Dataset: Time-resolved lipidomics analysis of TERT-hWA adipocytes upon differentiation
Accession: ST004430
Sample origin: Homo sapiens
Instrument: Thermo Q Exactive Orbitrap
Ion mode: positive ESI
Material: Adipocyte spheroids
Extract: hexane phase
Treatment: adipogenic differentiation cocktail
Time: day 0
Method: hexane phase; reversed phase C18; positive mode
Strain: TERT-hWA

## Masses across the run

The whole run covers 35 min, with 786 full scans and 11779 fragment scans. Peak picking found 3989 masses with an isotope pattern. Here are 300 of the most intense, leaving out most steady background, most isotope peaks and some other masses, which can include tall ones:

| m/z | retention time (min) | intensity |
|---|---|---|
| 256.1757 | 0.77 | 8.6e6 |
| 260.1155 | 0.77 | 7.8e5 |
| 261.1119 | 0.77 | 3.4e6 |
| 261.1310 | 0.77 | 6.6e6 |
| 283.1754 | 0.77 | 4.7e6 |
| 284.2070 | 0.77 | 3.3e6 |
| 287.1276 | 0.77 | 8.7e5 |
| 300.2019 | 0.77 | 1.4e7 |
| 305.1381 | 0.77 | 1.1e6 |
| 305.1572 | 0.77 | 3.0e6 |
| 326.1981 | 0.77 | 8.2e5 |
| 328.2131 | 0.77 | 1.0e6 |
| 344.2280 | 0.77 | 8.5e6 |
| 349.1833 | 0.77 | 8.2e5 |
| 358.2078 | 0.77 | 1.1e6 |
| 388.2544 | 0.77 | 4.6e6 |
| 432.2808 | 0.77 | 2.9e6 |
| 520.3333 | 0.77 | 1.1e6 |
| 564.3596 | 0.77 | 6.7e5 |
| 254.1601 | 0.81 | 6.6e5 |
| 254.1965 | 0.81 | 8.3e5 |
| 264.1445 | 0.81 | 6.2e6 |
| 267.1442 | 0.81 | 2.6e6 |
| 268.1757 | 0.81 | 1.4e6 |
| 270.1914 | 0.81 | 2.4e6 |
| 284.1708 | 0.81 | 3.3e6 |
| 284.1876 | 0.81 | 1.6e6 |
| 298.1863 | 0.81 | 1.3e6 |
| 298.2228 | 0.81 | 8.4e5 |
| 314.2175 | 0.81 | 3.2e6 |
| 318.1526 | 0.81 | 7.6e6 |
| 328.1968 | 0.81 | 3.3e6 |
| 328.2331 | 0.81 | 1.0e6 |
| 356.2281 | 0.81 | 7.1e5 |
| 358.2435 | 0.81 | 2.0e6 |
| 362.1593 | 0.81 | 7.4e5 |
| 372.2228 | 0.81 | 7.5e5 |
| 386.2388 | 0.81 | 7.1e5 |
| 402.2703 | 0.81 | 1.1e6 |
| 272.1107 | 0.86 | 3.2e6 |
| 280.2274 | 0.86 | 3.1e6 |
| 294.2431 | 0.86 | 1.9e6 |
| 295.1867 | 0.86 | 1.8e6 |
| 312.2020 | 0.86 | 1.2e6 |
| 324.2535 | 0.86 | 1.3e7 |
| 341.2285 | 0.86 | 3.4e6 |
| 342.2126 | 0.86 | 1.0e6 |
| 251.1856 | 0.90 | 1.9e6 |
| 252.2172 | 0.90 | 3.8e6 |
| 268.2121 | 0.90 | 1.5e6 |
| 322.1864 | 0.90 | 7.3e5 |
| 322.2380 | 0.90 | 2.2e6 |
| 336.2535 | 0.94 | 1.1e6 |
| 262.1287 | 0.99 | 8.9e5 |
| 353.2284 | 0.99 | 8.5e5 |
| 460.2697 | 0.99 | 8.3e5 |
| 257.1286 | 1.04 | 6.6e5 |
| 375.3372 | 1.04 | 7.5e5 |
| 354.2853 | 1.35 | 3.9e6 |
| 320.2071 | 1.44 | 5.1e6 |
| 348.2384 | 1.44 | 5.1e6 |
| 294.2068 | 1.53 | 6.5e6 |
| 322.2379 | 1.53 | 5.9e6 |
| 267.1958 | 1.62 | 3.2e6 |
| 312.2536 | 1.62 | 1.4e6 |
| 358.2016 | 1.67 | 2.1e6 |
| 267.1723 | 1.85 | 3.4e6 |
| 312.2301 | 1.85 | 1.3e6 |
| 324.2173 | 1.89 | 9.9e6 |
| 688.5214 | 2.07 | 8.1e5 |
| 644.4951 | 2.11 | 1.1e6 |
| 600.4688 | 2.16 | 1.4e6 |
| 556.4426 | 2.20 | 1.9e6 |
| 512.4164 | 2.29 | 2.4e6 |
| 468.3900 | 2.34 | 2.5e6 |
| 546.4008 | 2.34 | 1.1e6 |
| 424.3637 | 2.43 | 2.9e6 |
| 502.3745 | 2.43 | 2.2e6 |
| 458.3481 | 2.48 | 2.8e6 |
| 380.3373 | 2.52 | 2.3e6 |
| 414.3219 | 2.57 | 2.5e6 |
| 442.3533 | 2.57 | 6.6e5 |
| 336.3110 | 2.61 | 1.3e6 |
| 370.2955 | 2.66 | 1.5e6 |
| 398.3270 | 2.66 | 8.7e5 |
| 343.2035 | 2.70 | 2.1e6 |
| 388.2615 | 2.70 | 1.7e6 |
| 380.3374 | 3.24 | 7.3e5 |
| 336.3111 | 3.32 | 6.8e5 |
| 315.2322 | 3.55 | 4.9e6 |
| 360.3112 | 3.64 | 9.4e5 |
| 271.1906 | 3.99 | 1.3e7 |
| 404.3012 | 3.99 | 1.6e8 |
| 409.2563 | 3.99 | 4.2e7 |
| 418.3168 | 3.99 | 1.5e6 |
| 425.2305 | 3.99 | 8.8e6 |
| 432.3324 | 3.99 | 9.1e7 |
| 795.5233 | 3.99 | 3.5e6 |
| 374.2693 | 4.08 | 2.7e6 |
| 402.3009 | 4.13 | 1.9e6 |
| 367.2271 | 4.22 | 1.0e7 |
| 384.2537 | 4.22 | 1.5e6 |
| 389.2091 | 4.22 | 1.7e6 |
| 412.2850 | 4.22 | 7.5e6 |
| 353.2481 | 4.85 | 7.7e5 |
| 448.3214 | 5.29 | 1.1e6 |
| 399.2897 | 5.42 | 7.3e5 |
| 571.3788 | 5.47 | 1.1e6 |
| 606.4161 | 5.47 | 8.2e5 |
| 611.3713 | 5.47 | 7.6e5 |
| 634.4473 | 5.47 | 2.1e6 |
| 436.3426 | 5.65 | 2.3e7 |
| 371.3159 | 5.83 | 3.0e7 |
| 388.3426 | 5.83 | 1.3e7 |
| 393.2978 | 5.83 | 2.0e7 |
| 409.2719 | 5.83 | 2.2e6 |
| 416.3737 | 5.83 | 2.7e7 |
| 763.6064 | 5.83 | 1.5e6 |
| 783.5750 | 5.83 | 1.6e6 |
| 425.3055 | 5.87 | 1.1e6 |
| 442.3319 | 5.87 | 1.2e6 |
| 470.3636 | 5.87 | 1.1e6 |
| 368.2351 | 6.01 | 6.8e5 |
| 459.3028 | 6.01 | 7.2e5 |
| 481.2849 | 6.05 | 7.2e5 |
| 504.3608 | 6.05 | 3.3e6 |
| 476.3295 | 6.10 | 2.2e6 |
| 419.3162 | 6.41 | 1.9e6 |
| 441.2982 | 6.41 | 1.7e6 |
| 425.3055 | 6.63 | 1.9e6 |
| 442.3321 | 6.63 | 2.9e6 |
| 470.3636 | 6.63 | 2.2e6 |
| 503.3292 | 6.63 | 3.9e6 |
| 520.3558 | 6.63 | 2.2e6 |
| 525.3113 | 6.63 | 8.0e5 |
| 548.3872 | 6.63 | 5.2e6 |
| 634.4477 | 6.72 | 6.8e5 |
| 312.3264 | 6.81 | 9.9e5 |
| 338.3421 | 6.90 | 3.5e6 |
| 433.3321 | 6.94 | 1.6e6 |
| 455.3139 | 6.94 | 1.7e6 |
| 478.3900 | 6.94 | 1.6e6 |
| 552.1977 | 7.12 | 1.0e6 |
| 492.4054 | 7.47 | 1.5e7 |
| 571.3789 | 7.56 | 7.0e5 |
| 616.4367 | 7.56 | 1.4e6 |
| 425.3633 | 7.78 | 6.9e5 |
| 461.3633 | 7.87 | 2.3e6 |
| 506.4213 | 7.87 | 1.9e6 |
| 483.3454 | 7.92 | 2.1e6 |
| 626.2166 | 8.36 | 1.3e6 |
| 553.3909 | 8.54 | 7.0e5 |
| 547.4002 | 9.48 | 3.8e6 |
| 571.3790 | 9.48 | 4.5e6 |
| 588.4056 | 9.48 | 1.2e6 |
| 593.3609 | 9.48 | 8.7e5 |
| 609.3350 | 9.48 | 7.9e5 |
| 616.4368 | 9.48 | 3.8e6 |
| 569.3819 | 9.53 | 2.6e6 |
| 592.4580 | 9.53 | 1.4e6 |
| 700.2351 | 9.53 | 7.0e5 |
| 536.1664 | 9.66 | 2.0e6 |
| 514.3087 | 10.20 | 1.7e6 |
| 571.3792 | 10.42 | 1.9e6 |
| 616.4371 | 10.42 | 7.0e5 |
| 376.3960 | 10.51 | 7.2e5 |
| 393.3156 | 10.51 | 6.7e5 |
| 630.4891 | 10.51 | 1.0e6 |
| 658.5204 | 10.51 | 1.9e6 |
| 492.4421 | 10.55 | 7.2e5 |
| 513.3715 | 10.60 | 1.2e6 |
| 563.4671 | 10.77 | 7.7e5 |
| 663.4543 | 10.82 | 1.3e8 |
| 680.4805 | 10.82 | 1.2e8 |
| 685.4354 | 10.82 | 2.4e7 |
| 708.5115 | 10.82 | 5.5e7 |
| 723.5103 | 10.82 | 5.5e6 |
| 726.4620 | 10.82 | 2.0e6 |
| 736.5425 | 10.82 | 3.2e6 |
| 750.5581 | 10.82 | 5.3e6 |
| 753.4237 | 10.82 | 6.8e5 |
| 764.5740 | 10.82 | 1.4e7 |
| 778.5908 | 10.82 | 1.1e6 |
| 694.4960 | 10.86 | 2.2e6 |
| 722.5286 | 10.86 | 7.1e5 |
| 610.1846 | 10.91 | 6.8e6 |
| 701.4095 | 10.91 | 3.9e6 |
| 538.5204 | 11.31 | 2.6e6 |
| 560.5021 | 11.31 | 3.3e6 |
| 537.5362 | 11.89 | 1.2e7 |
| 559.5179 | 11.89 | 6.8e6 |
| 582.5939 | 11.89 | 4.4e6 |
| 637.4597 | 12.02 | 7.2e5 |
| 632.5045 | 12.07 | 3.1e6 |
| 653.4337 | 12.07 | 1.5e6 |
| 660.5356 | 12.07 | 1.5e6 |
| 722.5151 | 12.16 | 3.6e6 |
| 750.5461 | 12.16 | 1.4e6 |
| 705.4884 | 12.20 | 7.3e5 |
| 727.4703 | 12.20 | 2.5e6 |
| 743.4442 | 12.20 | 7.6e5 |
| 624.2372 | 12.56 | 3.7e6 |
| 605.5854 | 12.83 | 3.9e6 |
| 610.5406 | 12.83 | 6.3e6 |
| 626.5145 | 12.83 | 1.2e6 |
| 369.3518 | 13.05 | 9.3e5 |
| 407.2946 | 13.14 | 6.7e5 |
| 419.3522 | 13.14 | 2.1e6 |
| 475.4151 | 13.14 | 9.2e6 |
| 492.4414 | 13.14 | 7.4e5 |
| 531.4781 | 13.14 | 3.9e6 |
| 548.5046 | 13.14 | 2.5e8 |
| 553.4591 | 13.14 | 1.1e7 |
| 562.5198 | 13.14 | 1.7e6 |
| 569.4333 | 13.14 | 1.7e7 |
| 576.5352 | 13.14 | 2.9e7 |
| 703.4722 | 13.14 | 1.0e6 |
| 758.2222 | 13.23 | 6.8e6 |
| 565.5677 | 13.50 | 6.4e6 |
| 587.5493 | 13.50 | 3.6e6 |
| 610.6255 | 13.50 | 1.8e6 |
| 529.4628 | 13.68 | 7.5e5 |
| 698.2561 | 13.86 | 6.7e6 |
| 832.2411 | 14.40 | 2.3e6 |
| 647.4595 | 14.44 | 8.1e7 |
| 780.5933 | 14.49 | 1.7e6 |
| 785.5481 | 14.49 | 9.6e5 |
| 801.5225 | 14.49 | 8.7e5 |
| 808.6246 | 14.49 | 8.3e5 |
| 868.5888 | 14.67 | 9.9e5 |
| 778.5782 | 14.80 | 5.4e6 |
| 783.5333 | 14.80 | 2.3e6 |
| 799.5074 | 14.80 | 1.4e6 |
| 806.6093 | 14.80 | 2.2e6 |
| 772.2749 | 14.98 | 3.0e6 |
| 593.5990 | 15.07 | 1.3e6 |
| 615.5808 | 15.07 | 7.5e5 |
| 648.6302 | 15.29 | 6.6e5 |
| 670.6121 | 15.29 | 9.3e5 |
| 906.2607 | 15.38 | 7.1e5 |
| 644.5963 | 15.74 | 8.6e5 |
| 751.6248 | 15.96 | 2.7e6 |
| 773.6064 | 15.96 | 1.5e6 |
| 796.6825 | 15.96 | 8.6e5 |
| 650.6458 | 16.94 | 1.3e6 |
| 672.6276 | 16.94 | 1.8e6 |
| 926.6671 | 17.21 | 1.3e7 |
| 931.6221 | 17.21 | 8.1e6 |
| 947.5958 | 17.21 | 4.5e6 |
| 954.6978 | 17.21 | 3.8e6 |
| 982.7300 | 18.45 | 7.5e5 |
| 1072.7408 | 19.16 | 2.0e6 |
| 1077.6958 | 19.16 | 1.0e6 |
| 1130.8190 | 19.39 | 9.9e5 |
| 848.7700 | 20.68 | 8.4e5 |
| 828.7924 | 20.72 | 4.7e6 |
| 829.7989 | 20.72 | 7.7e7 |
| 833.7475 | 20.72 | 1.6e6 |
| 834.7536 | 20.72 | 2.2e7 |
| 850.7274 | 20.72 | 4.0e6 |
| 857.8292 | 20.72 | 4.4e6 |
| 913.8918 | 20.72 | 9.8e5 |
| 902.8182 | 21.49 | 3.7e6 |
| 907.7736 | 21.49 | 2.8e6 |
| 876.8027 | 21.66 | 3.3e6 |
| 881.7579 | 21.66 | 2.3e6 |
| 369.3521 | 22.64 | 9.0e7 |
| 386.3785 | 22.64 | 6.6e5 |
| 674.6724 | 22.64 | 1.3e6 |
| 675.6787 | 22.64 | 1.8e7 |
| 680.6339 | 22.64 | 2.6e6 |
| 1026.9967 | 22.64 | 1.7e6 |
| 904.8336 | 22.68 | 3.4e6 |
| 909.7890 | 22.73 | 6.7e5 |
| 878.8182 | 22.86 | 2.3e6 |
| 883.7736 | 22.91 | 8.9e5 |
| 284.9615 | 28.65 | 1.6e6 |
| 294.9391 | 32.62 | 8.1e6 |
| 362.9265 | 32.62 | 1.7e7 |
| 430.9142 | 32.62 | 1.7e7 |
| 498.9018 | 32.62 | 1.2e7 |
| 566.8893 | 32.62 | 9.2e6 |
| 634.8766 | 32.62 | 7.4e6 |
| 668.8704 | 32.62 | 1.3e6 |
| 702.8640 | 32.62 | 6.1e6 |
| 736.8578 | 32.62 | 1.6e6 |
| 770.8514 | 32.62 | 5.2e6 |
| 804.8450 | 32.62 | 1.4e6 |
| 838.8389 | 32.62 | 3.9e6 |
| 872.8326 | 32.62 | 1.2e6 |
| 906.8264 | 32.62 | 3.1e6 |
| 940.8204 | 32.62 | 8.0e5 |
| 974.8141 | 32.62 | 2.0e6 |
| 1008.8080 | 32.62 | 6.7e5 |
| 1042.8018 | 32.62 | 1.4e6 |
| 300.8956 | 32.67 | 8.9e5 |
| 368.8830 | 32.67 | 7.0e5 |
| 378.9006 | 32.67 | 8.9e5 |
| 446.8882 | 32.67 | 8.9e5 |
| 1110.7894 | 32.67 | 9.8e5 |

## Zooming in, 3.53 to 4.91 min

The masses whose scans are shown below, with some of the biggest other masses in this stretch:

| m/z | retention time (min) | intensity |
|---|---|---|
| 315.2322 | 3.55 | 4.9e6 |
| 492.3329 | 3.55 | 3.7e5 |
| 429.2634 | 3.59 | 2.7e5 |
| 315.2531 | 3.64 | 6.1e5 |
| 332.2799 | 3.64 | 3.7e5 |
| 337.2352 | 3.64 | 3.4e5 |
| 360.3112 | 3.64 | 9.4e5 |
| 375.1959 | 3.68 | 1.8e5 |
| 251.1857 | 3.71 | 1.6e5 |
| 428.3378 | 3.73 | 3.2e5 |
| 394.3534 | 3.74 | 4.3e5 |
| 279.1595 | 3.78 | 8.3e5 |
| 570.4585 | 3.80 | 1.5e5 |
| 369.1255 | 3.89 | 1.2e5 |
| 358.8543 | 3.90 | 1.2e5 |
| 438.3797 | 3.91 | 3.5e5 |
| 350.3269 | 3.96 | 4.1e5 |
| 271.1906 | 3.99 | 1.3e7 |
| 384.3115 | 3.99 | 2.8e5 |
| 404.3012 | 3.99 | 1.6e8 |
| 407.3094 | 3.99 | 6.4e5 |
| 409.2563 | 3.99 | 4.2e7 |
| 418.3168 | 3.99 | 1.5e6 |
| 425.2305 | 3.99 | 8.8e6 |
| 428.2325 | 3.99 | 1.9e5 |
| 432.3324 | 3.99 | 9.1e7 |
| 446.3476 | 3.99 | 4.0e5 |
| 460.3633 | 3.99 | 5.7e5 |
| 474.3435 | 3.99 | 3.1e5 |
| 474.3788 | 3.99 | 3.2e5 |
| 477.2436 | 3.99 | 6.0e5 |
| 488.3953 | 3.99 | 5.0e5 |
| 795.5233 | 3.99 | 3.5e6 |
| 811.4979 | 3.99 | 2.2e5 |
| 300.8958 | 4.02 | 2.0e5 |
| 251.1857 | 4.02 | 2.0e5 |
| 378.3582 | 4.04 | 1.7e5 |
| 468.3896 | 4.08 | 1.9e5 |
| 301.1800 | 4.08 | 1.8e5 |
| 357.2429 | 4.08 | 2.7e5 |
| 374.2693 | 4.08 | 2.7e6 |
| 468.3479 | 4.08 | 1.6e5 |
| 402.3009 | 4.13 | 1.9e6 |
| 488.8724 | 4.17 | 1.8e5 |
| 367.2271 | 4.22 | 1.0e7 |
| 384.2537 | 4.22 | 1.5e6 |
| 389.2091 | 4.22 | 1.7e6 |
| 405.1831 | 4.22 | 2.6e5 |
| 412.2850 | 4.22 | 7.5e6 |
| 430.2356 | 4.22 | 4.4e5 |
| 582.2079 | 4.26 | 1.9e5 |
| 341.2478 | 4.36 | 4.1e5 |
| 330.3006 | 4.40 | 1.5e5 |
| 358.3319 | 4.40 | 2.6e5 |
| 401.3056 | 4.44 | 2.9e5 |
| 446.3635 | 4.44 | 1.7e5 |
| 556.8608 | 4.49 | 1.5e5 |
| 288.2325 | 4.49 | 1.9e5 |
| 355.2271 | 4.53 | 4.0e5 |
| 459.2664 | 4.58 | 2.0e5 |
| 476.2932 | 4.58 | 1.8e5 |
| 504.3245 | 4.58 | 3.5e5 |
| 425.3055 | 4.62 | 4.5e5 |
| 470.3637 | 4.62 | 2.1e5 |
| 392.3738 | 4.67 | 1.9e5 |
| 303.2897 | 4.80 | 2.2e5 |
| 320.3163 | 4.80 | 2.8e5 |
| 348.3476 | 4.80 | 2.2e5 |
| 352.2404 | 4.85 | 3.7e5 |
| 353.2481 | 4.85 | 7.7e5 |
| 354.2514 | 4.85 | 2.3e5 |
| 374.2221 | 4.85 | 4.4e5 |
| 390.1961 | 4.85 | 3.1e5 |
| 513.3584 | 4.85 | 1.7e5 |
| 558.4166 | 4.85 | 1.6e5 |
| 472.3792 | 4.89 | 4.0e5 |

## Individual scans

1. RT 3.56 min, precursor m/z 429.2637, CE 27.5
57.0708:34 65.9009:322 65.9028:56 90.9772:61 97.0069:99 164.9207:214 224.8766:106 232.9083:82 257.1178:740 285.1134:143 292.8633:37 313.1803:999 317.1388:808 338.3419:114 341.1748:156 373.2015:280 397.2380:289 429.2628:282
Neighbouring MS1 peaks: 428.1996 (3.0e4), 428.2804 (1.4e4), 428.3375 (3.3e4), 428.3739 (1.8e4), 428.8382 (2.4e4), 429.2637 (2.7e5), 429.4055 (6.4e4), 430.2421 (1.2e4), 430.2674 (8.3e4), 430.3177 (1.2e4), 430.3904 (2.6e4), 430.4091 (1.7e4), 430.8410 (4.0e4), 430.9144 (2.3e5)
Mass differences fit CH4O to 397.2380, C4H8 to 373.2015. Formula candidates: C26H37O5+ 0.75. Assuming C26H37O5+: assigned ions: 397.2380 C25H33O4+, 373.2015 C22H29O5+, 341.1748 C21H25O4+, 317.1388 C18H21O5+, 313.1803 C20H25O3+, 285.1134 C17H17O4+, 257.1178 C16H17O3+.

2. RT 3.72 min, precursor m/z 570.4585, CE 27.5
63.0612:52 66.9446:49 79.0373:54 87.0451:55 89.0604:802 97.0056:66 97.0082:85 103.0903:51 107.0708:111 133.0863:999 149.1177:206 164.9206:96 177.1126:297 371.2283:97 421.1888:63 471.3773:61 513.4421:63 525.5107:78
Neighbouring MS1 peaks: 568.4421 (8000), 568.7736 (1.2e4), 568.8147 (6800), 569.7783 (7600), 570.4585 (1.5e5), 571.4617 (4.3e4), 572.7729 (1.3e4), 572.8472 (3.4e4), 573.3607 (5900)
Likely formula C29H60O9 ([M+NH4]+, ion C29H64NO9+). Confidence 0.91. Class: Organooxygen compounds.
Chance of each structure for C29H60O9 [M+NH4]+:
  CCCCCCCCCCCCCOCCOCCOCCOCCOCCOCCOCCOCCO 18%
  CCCCCCCCCCCC(C)OCCOCCOCCOCCOCCOCCOCCOCCO 10%
  CCCCCCCCCCOCCOCCOCCOCCOCCOCCOCCOCCOC(C)C 5%
  CC(C)CCCCCCCCCCOCCOCCOCCOCCOCCOCCOCCOCCO 3%
  something else 64%
Assigned peaks:
  371.2283 = C16H35O9+
  177.1126 = C8H17O4+
  149.1177 = C7H17O3+
  133.0863 = C6H13O3+
  107.0708 = C4H11O3+
  89.0604 = C4H9O2+
  87.0451 = C4H7O2+

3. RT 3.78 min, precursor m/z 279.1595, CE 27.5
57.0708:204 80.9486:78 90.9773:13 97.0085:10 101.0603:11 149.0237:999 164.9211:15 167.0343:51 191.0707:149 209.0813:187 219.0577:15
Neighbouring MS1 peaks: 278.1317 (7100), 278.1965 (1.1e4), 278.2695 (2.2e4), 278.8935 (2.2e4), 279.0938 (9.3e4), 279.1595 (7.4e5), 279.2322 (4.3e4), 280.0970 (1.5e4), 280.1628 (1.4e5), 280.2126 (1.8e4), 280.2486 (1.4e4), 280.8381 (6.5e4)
Likely formula C16H22O4 ([M+H]+, ion C16H23O4+). Confidence 0.95. Class: Benzene and substituted derivatives.
Chance of each structure for C16H22O4 [M+H]+:
  2-O-pentan-2-yl 1-O-propyl benzene-1,2-dicarboxylate, CCCOC(=O)c1ccccc1C(=O)OC(C)CCC 6%
  Dibutyl phthalate, CCCCOC(=O)c1ccccc1C(=O)OCCCC 4%
  Diisobutyl phthalate, CC(C)COC(=O)c1ccccc1C(=O)OCC(C)C 3%
  something else 87%
Assigned peaks:
  209.0813 = C11H13O4+
  191.0707 = C11H11O3+
  167.0343 = C8H7O4+
  149.0237 = C8H5O3+
  57.0708 = C4H9+

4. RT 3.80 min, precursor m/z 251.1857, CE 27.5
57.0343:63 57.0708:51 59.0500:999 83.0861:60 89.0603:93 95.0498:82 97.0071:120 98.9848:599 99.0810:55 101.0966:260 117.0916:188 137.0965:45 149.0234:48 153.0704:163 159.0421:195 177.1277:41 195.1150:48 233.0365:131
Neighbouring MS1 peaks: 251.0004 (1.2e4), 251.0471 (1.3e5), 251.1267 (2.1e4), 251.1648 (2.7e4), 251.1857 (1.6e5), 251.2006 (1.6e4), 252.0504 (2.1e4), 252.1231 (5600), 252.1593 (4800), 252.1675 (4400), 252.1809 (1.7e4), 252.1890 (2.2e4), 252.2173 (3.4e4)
Likely formula C12H26O5 ([M+H]+, ion C12H27O5+). Confidence 0.97. Class: Organooxygen compounds.
Chance of each structure for C12H26O5 [M+H]+:
  Tetrapropylene glycol, CC(O)COC(C)COC(C)COC(C)CO 31%
  1-[2-[2-(2-hydroxypropoxy)propoxy]propoxy]propan-2-ol, CC(O)COCC(C)OCC(C)OCC(C)O 6%
  3-[3-[3-(3-hydroxypropoxy)propoxy]propoxy]propan-1-ol, OCCCOCCCOCCCOCCCO 5%
  CC(O)COC(C)COCC(C)OCC(C)O 3%
  something else 55%
Assigned peaks:
  137.0965 = C9H13O+
  117.0916 = C6H13O2+
  101.0966 = C6H13O+
  99.0810 = C6H11O+
  95.0498 = C6H7O+
  89.0603 = C4H9O2+
  83.0861 = C6H11+
  59.0500 = C3H7O+
  57.0708 = C4H9+
  57.0343 = C3H5O+

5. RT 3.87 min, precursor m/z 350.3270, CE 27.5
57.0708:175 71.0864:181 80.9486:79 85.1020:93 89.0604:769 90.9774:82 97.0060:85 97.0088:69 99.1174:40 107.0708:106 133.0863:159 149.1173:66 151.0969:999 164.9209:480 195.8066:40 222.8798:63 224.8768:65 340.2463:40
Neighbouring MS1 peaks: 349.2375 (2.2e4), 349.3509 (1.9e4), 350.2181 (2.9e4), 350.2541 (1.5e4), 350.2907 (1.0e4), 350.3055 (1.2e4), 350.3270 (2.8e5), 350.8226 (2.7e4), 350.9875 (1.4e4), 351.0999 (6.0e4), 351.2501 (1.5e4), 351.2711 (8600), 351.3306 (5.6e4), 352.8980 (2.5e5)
Likely formula C19H40O4 ([M+NH4]+, ion C19H44NO4+). Confidence 0.93. Class: Organooxygen compounds.
Chance of each structure for C19H40O4 [M+NH4]+:
  2-[2-(2-tridecoxyethoxy)ethoxy]ethanol, CCCCCCCCCCCCCOCCOCCOCCO 49%
  2-[2-(2-tridecan-2-yloxyethoxy)ethoxy]ethanol, CCCCCCCCCCCC(C)OCCOCCOCCO 5%
  something else 46%
Assigned peaks:
  151.0969 = C6H15O4+
  149.1173 = C7H17O3+
  107.0708 = C4H11O3+
  99.1174 = C7H15+
  85.1020 = C6H13+
  71.0864 = C5H11+
  57.0708 = C4H9+

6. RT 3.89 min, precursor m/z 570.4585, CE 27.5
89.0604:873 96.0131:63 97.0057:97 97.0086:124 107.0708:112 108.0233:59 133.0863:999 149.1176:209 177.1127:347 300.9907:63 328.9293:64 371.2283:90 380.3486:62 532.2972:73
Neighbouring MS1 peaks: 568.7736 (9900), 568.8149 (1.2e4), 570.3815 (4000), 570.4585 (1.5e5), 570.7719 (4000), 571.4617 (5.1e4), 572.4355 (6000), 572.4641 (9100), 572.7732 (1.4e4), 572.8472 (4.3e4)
Likely formula C29H60O9 ([M+NH4]+, ion C29H64NO9+). Confidence 0.91. Class: Organooxygen compounds.
Chance of each structure for C29H60O9 [M+NH4]+:
  CCCCCCCCCCCCCOCCOCCOCCOCCOCCOCCOCCOCCO 18%
  CCCCCCCCCCCC(C)OCCOCCOCCOCCOCCOCCOCCOCCO 10%
  CCCCCCCCCCOCCOCCOCCOCCOCCOCCOCCOCCOC(C)C 5%
  CC(C)CCCCCCCCCCOCCOCCOCCOCCOCCOCCOCCOCCO 3%
  something else 64%
Assigned peaks:
  371.2283 = C16H35O9+
  177.1127 = C8H17O4+
  149.1176 = C7H17O3+
  133.0863 = C6H13O3+
  107.0708 = C4H11O3+
  89.0604 = C4H9O2+

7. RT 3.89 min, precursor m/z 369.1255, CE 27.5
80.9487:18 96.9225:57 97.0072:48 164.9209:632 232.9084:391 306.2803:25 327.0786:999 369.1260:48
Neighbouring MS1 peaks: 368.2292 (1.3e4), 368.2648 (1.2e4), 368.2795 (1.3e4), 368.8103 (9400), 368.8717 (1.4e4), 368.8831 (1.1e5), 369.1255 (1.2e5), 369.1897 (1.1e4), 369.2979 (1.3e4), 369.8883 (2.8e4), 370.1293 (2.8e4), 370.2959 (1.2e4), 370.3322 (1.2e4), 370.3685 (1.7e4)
Likely formula C21H21O4P ([M+H]+, ion C21H22O4P+). Much of the strong signal is not assigned to this ion. The spectrum may be mixed.

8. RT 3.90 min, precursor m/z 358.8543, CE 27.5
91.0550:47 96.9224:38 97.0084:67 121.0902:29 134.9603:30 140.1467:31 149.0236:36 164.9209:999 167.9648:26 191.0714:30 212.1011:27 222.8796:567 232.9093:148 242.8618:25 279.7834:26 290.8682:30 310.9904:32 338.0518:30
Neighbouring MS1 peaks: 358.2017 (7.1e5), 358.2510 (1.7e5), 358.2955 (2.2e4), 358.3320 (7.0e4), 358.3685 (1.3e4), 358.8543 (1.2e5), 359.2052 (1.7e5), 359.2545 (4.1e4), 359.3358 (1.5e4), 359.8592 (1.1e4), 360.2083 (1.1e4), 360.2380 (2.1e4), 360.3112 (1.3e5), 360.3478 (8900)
Reads as inorganic or metal-containing ion. Confidence 0.80. The spectrum may be mixed.

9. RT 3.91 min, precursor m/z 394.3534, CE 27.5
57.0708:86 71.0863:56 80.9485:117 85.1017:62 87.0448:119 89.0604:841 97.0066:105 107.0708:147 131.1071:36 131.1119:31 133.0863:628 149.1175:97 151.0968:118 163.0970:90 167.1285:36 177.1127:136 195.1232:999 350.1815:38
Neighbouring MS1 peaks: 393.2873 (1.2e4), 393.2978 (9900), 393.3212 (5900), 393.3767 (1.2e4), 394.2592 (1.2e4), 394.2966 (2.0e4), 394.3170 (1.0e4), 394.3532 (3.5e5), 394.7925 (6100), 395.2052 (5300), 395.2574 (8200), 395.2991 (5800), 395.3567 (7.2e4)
Likely formula C21H44O5 ([M+NH4]+, ion C21H48NO5+). Confidence 0.96. Class: Organooxygen compounds.
Chance of each structure for C21H44O5 [M+NH4]+:
  2-[2-[2-(2-tridecoxyethoxy)ethoxy]ethoxy]ethanol, CCCCCCCCCCCCCOCCOCCOCCOCCO 13%
  2-[2-[2-(2-tridecan-7-yloxyethoxy)ethoxy]ethoxy]ethanol, CCCCCCC(CCCCCC)OCCOCCOCCOCCO 6%
  CCCCCCCCCCCC(C)OCCOCCOCCOCCO (in silico) 4%
  something else 77%
Assigned peaks:
  195.1232 = C8H19O5+
  163.0970 = C7H15O4+
  151.0968 = C6H15O4+
  149.1175 = C7H17O3+
  107.0708 = C4H11O3+
  87.0448 = C4H7O2+
  85.1017 = C6H13+
  71.0863 = C5H11+
  57.0708 = C4H9+

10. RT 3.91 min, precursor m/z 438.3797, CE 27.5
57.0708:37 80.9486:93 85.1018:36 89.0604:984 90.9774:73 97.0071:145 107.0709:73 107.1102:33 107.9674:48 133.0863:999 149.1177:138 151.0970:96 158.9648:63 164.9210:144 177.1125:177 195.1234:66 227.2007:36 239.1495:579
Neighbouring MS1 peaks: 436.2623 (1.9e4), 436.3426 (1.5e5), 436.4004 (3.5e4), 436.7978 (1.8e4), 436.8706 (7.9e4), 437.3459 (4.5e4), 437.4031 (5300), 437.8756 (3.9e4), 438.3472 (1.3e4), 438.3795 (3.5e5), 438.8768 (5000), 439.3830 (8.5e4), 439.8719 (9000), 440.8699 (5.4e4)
Likely formula C23H48O6 ([M+NH4]+, ion C23H52NO6+). Confidence 0.88. Class: Organooxygen compounds.
Chance of each structure for C23H48O6 [M+NH4]+:
  2-[2-[2-[2-(2-tridecoxyethoxy)ethoxy]ethoxy]ethoxy]ethanol, CCCCCCCCCCCCCOCCOCCOCCOCCOCCO 13%
  CCCCCCCCCCCC(C)OCCOCCOCCOCCOCCO (in silico) 8%
  CCCCCCCC(CCCCC)OCCOCCOCCOCCOCCO 3%
  something else 76%
Assigned peaks:
  239.1495 = C10H23O6+
  195.1234 = C8H19O5+
  151.0970 = C6H15O4+
  149.1177 = C7H17O3+
  107.0709 = C4H11O3+

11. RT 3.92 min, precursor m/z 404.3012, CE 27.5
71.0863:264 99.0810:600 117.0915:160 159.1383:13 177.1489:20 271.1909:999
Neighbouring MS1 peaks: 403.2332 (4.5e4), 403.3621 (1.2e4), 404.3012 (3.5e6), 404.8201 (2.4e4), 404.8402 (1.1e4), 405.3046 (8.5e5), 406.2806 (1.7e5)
The ion is C21H42NO6+. Confidence 1.00.
Assigned peaks:
  271.1909 = C15H27O4+
  117.0915 = C6H13O2+
  99.0810 = C6H11O+
  71.0863 = C5H11+

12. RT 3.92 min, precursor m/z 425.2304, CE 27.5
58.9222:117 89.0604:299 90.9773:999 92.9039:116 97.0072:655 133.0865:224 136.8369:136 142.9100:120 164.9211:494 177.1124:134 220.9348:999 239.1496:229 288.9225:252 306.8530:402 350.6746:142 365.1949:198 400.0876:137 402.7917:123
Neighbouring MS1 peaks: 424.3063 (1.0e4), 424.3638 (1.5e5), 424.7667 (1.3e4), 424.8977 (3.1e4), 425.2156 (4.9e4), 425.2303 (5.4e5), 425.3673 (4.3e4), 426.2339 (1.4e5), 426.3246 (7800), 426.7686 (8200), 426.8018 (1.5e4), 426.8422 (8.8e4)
Appears at about the same time as scan 11, and the two masses fit one molecule, C21H38O6, as [M+NH4]+ there and [M+K]+ here. That would make the ion C21H38KO6+.

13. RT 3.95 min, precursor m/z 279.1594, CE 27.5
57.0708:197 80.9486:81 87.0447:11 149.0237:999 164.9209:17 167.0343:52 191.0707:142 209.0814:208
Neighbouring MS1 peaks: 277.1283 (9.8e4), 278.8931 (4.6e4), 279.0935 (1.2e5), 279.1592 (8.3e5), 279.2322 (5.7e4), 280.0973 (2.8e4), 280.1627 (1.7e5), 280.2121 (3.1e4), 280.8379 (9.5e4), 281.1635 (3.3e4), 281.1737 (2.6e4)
Likely formula C16H22O4 ([M+H]+, ion C16H23O4+). Confidence 0.96. Class: Benzene and substituted derivatives.
Chance of each structure for C16H22O4 [M+H]+:
  2-O-pentan-2-yl 1-O-propyl benzene-1,2-dicarboxylate, CCCOC(=O)c1ccccc1C(=O)OC(C)CCC 6%
  Dibutyl phthalate, CCCCOC(=O)c1ccccc1C(=O)OCCCC 4%
  Diisobutyl phthalate, CC(C)COC(=O)c1ccccc1C(=O)OCC(C)C 3%
  something else 87%
Assigned peaks:
  209.0814 = C11H13O4+
  191.0707 = C11H11O3+
  167.0343 = C8H7O4+
  149.0237 = C8H5O3+
  57.0708 = C4H9+

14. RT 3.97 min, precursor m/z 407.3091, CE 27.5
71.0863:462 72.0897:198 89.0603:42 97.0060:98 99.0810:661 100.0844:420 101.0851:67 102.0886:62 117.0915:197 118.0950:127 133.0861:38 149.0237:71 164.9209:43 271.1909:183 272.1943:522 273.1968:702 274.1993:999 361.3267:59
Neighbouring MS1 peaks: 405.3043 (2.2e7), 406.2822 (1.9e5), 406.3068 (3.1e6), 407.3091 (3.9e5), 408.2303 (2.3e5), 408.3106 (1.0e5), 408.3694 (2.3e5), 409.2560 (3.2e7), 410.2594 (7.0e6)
By mass alone: 117.0915 C6H13O2+, 99.0810 C6H11O+.

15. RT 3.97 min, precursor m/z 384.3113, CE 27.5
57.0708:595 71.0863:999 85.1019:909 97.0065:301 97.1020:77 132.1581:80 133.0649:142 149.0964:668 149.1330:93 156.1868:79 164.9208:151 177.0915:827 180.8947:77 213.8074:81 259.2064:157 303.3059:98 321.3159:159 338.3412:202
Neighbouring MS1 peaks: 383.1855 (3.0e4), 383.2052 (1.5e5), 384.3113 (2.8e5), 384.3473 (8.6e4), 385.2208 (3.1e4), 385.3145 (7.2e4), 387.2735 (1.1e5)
Ion formula probably C22H42NO4+. Confidence 0.82.
Assigned peaks:
  177.0915 = C11H13O2+
  149.1330 = C11H17+
  149.0964 = C10H13O+
  133.0649 = C9H9O+
  97.1020 = C7H13+
  85.1019 = C6H13+
  71.0863 = C5H11+
  57.0708 = C4H9+

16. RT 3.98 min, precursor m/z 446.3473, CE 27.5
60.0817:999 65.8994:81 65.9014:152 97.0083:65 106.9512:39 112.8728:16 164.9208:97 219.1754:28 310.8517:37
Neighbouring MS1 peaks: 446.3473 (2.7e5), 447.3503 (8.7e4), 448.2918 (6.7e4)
Ion formula probably C22H49NNaO6+. Another ion of the same compound would help confirm this. Confidence 0.61.
Assigned peaks:
  60.0817 = C3H10N+

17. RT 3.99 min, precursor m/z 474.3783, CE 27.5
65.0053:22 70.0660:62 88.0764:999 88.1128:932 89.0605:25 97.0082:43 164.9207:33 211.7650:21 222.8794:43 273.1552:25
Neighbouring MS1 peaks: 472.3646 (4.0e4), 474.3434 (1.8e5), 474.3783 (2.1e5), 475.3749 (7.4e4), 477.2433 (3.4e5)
Ion formula probably C24H53NNaO6+. Another ion of the same compound would help confirm this. Confidence 0.58.
Assigned peaks:
  88.1128 = C5H14N+
  88.0764 = C4H10NO+
  70.0660 = C4H8N+

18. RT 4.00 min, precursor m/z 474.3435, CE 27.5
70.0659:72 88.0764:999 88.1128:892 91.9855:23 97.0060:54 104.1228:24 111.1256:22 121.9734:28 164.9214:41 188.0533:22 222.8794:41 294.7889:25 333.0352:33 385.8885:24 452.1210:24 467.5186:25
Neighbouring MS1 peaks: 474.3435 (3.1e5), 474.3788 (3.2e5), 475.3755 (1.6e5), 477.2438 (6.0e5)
By mass alone: 88.1128 C5H14N+, 88.0764 C4H10NO+. Formula candidates: C25H48NO7+ 0.47. The spectrum may be mixed.

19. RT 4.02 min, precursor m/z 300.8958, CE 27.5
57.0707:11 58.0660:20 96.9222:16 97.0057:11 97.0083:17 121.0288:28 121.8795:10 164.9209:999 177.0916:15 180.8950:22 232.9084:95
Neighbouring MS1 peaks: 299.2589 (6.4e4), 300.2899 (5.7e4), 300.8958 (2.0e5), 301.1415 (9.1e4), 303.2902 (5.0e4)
Reads as inorganic or metal-containing ion. Confidence 0.80.

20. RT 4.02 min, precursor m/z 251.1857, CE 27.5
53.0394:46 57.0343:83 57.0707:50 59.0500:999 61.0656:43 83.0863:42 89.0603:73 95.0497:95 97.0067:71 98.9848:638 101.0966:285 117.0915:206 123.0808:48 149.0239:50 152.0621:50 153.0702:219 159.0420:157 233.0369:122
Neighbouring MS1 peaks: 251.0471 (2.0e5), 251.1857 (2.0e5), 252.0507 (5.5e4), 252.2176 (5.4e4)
Likely formula C12H26O5 ([M+H]+, ion C12H27O5+). Confidence 0.97. Class: Organooxygen compounds.
Chance of each structure for C12H26O5 [M+H]+:
  Tetrapropylene glycol, CC(O)COC(C)COC(C)COC(C)CO 31%
  1-[2-[2-(2-hydroxypropoxy)propoxy]propoxy]propan-2-ol, CC(O)COCC(C)OCC(C)OCC(C)O 6%
  3-[3-[3-(3-hydroxypropoxy)propoxy]propoxy]propan-1-ol, OCCCOCCCOCCCOCCCO 5%
  CC(O)COC(C)COCC(C)OCC(C)O 3%
  something else 55%
Assigned peaks:
  123.0808 = C8H11O+
  117.0915 = C6H13O2+
  101.0966 = C6H13O+
  95.0497 = C6H7O+
  89.0603 = C4H9O2+
  83.0863 = C6H11+
  61.0656 = C3H9O+
  59.0500 = C3H7O+
  57.0707 = C4H9+
  57.0343 = C3H5O+
  53.0394 = C4H5+

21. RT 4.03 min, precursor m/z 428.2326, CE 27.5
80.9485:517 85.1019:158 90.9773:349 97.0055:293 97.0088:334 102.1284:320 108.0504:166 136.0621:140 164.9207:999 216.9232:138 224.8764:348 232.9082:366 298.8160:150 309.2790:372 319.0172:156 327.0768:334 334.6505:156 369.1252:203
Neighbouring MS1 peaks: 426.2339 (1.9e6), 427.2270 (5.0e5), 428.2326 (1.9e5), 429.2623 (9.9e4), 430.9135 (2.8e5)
By mass alone: 136.0621 C5H6N5+, 102.1284 C6H16N+.

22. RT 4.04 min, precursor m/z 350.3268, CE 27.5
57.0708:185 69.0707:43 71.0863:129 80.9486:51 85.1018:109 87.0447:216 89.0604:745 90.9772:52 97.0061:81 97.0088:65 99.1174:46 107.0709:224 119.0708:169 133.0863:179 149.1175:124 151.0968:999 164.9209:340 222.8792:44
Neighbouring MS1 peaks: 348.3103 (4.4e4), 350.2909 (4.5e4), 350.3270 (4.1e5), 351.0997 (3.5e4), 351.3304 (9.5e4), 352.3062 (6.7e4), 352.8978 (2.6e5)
Likely formula C19H40O4 ([M+NH4]+, ion C19H44NO4+). Confidence 0.91. Class: Organooxygen compounds.
Chance of each structure for C19H40O4 [M+NH4]+:
  2-[2-(2-tridecoxyethoxy)ethoxy]ethanol, CCCCCCCCCCCCCOCCOCCOCCO 49%
  2-[2-(2-tridecan-2-yloxyethoxy)ethoxy]ethanol, CCCCCCCCCCCC(C)OCCOCCOCCO 5%
  something else 46%
Assigned peaks:
  151.0968 = C6H15O4+
  149.1175 = C7H17O3+
  119.0708 = C5H11O3+
  107.0709 = C4H11O3+
  99.1174 = C7H15+
  87.0447 = C4H7O2+
  85.1018 = C6H13+
  71.0863 = C5H11+
  69.0707 = C5H9+
  57.0708 = C4H9+

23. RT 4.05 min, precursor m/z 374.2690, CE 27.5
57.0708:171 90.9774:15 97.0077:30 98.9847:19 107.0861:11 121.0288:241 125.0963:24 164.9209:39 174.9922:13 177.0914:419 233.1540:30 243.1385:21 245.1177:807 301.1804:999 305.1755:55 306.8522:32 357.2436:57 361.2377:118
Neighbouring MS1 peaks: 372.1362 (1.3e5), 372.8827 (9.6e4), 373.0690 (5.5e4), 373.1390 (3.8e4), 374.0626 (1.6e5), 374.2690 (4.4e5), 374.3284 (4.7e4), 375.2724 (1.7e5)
Likely formula C23H32O3 ([M+NH4]+, ion C23H36NO3+). Confidence 0.71.
Assigned peaks:
  357.2436 = C23H33O3+
  301.1804 = C19H25O3+
  245.1177 = C15H17O3+
  177.0914 = C11H13O2+
  121.0288 = C7H5O2+
  57.0708 = C4H9+

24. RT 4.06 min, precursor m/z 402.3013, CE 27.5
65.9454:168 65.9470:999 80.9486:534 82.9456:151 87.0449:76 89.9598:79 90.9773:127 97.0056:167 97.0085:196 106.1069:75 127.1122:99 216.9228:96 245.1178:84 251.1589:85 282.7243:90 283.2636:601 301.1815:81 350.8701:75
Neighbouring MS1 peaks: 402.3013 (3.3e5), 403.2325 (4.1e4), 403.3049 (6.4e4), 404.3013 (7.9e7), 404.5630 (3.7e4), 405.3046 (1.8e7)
Ion formula probably C25H40NO3+. This scan alone may not settle the call. Much of the strong signal is not assigned to this ion.

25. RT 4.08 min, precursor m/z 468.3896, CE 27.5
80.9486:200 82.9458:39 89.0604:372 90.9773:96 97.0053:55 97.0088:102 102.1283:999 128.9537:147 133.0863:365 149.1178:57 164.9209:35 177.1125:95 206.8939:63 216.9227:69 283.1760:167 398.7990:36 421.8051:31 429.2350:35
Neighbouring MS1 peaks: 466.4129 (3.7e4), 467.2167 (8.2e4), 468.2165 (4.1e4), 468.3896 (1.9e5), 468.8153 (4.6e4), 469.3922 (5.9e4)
Ion formula probably C24H54NO7+. Confidence 0.79. Class: Organooxygen compounds. This scan alone may not settle the call.
Assigned peaks:
  283.1760 = C12H27O7+
  149.1178 = C7H17O3+

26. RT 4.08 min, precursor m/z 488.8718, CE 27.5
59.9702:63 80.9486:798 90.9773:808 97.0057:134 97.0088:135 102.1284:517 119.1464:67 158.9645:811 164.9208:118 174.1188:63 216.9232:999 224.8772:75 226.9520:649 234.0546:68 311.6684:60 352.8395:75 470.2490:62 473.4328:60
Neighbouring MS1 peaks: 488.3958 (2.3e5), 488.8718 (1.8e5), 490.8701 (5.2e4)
Reads as inorganic or metal-containing ion. Confidence 0.80. The spectrum may be mixed.

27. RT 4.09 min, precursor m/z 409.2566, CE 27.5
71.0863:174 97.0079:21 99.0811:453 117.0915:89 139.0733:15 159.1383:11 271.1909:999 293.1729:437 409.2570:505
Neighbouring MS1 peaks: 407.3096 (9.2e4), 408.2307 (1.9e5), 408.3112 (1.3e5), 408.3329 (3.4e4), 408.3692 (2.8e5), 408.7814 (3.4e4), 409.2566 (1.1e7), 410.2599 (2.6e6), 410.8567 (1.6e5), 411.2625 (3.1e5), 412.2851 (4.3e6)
Appears at about the same time as scan 11, and the two masses fit one molecule, C21H38O6, as [M+NH4]+ there and [M+Na]+ here. Likely Tricaproin (C6:0), CCCCCC(=O)OCC(COC(=O)CCCCC)OC(=O)CCCCC (C21H38O6, [M+Na]+). Confidence 0.71. Class: Glycerolipids.
Chance of each structure for C21H38O6 [M+Na]+:
  Tricaproin (C6:0), CCCCCC(=O)OCC(COC(=O)CCCCC)OC(=O)CCCCC 71%
  2,3-bis(2-methylpentanoyloxy)propyl 2-methylpentanoate, CCCC(C)C(=O)OCC(COC(=O)C(C)CCC)OC(=O)C(C)CCC 4%
  2,3-bis(2-ethylbutanoyloxy)propyl 2-ethylbutanoate, CCC(CC)C(=O)OCC(COC(=O)C(CC)CC)OC(=O)C(CC)CC 4%
  something else 21%
Assigned peaks:
  409.2570 = precursor
  293.1729 = C15H26NaO4+
  271.1909 = C15H27O4+
  117.0915 = C6H13O2+
  99.0811 = C6H11O+
  71.0863 = C5H11+

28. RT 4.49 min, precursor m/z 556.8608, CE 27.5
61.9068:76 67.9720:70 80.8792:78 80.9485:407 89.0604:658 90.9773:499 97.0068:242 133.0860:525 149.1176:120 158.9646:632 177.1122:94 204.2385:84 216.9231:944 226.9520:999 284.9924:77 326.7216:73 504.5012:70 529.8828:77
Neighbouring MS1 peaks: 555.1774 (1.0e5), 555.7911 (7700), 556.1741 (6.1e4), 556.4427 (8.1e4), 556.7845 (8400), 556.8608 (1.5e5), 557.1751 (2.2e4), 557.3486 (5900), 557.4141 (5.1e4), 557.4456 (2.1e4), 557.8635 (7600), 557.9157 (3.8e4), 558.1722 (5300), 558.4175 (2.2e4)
Reads as inorganic or metal-containing ion. Confidence 0.80.

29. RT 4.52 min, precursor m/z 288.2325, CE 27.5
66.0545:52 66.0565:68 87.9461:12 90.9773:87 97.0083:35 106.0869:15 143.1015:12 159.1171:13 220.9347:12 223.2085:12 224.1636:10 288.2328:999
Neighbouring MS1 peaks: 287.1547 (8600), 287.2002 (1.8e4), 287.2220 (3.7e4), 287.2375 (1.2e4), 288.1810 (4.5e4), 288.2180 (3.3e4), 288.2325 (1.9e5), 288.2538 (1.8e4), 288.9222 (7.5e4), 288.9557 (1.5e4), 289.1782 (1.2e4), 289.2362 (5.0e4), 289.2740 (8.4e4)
By mass alone: 159.1171 C12H15+.

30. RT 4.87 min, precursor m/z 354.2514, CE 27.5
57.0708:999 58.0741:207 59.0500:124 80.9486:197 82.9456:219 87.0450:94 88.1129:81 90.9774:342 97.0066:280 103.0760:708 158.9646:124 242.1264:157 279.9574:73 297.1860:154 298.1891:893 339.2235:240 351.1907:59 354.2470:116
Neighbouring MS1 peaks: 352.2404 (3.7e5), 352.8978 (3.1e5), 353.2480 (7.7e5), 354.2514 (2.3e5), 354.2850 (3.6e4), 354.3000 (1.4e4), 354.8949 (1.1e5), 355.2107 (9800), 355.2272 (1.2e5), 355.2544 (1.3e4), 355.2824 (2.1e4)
Mass differences fit C4H8 to 298.1891. By mass alone: 103.0760 C5H11O2+.

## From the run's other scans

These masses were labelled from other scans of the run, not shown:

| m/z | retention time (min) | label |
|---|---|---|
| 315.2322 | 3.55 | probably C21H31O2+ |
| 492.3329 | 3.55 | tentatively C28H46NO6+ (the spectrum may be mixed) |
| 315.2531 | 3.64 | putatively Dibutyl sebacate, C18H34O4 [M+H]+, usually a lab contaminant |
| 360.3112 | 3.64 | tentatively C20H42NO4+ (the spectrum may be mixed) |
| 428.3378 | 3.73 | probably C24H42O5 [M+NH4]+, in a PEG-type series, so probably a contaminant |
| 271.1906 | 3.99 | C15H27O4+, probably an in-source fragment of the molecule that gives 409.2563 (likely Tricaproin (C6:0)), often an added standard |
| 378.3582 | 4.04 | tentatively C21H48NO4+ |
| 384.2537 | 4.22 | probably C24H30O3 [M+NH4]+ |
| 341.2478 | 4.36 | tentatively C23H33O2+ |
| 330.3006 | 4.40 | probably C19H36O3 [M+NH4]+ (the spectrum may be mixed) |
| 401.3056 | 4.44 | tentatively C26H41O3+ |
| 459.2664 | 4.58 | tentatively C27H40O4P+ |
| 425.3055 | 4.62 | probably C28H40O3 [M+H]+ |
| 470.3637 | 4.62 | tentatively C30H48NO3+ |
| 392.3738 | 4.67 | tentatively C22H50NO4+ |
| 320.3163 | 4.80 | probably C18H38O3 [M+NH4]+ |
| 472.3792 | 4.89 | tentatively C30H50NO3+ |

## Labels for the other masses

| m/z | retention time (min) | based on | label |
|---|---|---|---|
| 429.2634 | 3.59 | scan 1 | unknown |
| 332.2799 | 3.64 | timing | probably [M+NH4]+ of the molecule that gives 315.2531 (putatively Dibutyl sebacate), usually a lab contaminant |
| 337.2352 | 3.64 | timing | probably [M+Na]+ of the molecule that gives 315.2531 (putatively Dibutyl sebacate), usually a lab contaminant |
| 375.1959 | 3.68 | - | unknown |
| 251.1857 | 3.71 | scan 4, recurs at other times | probably C12H26O5 [M+H]+ (perhaps background, or a peak's tail) |
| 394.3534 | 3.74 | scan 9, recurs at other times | probably C21H44O5 [M+NH4]+ (perhaps background, or a peak's tail) |
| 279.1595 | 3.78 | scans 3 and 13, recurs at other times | probably C16H22O4 [M+H]+ (perhaps background, or a peak's tail) |
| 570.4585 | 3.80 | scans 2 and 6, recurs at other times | probably C29H60O9 [M+NH4]+ (perhaps background, or a peak's tail) |
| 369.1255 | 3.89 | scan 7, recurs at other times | probably C21H21O4P [M+H]+ (the spectrum may be mixed) (perhaps background, or a peak's tail) |
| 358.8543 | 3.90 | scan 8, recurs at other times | probably an inorganic or metal-containing ion (perhaps background, or a peak's tail) |
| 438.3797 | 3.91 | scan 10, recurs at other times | probably C23H48O6 [M+NH4]+ (perhaps background, or a peak's tail) |
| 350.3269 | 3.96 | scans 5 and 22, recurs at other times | probably C19H40O4 [M+NH4]+ (perhaps background, or a peak's tail) |
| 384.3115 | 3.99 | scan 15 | tentatively C22H42NO4+, in a PEG-type series, so probably a contaminant |
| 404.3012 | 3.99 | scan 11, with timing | probably [M+NH4]+ of the molecule that gives 409.2563 (likely Tricaproin (C6:0)), often an added standard |
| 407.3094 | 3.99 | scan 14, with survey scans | probably an isotope peak of 404.3012 |
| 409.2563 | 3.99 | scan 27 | likely Tricaproin (C6:0), C21H38O6 [M+Na]+, often an added standard |
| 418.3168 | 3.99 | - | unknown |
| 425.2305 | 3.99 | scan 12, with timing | probably [M+K]+ of the molecule that gives 409.2563 (likely Tricaproin (C6:0)), often an added standard |
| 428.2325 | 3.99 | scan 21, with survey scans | probably an isotope peak of 425.2305 |
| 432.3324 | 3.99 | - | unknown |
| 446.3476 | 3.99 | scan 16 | tentatively C22H49NNaO6+ |
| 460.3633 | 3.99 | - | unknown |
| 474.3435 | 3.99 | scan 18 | unknown |
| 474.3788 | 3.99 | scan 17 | tentatively C24H53NNaO6+ |
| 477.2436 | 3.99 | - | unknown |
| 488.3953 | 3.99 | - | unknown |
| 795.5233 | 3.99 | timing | probably [2M+Na]+ of the molecule that gives 409.2563 (likely Tricaproin (C6:0)), often an added standard |
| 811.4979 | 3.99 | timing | probably [2M+K]+ of the molecule that gives 409.2563 (likely Tricaproin (C6:0)), often an added standard |
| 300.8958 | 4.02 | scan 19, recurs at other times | probably an inorganic or metal-containing ion (perhaps background, or a peak's tail) |
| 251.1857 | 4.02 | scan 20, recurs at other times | probably C12H26O5 [M+H]+ (perhaps background, or a peak's tail) |
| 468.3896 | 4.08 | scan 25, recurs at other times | tentatively C24H54NO7+ (perhaps background, or a peak's tail) |
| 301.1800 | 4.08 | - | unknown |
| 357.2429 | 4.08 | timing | probably [M+H]+ of the molecule that gives 374.2693 (C23H32O3) |
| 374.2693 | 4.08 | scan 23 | probably C23H32O3 [M+NH4]+ |
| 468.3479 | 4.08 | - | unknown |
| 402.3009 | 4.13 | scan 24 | tentatively C25H40NO3+ (the spectrum may be mixed) |
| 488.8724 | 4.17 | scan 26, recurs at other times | probably an inorganic or metal-containing ion (perhaps background, or a peak's tail) |
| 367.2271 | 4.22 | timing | probably [M+H]+ of the molecule that gives 384.2537 (C24H30O3) |
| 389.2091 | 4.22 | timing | probably [M+Na]+ of the molecule that gives 384.2537 (C24H30O3) |
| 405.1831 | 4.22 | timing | probably [M+K]+ of the molecule that gives 384.2537 (C24H30O3) |
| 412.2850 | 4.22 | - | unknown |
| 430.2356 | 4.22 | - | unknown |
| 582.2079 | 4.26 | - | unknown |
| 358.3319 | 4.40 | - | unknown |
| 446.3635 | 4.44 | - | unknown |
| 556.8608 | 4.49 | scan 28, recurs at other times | probably an inorganic or metal-containing ion (perhaps background, or a peak's tail) |
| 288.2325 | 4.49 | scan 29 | unknown |
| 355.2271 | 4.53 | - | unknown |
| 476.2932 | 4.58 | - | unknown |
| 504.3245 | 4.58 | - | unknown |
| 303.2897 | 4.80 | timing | probably [M+H]+ of the molecule that gives 320.3163 (C18H38O3) |
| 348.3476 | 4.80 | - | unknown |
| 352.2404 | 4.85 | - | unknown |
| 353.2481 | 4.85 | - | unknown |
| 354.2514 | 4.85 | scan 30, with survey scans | probably an isotope peak of 353.2481 |
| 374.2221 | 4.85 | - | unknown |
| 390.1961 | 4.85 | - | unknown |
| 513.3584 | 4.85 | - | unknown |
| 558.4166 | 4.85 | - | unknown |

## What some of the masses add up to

- At 3.64 min, 3 masses probably come from one molecule, putatively Dibutyl sebacate (C18H34O4), usually a lab contaminant: 315.2531 [M+H]+, 337.2352 [M+Na]+ and 332.2799 [M+NH4]+.
- At 3.99 min, 6 masses probably come from one molecule, likely Tricaproin (C6:0) (C21H38O6), often an added standard: 409.2563 [M+Na]+, 404.3012 [M+NH4]+, 425.2305 [M+K]+, 795.5233 [2M+Na]+, 811.4979 [2M+K]+ and 271.1906 fragment.
- At 4.08 min, 2 masses probably come from one molecule, C23H32O3: 374.2693 [M+NH4]+ and 357.2429 [M+H]+.
- At 4.22 min, 4 masses probably come from one molecule, C24H30O3: 384.2537 [M+NH4]+, 367.2271 [M+H]+, 389.2091 [M+Na]+ and 405.1831 [M+K]+.
- At 4.80 min, 2 masses probably come from one molecule, C18H38O3: 320.3163 [M+NH4]+ and 303.2897 [M+H]+.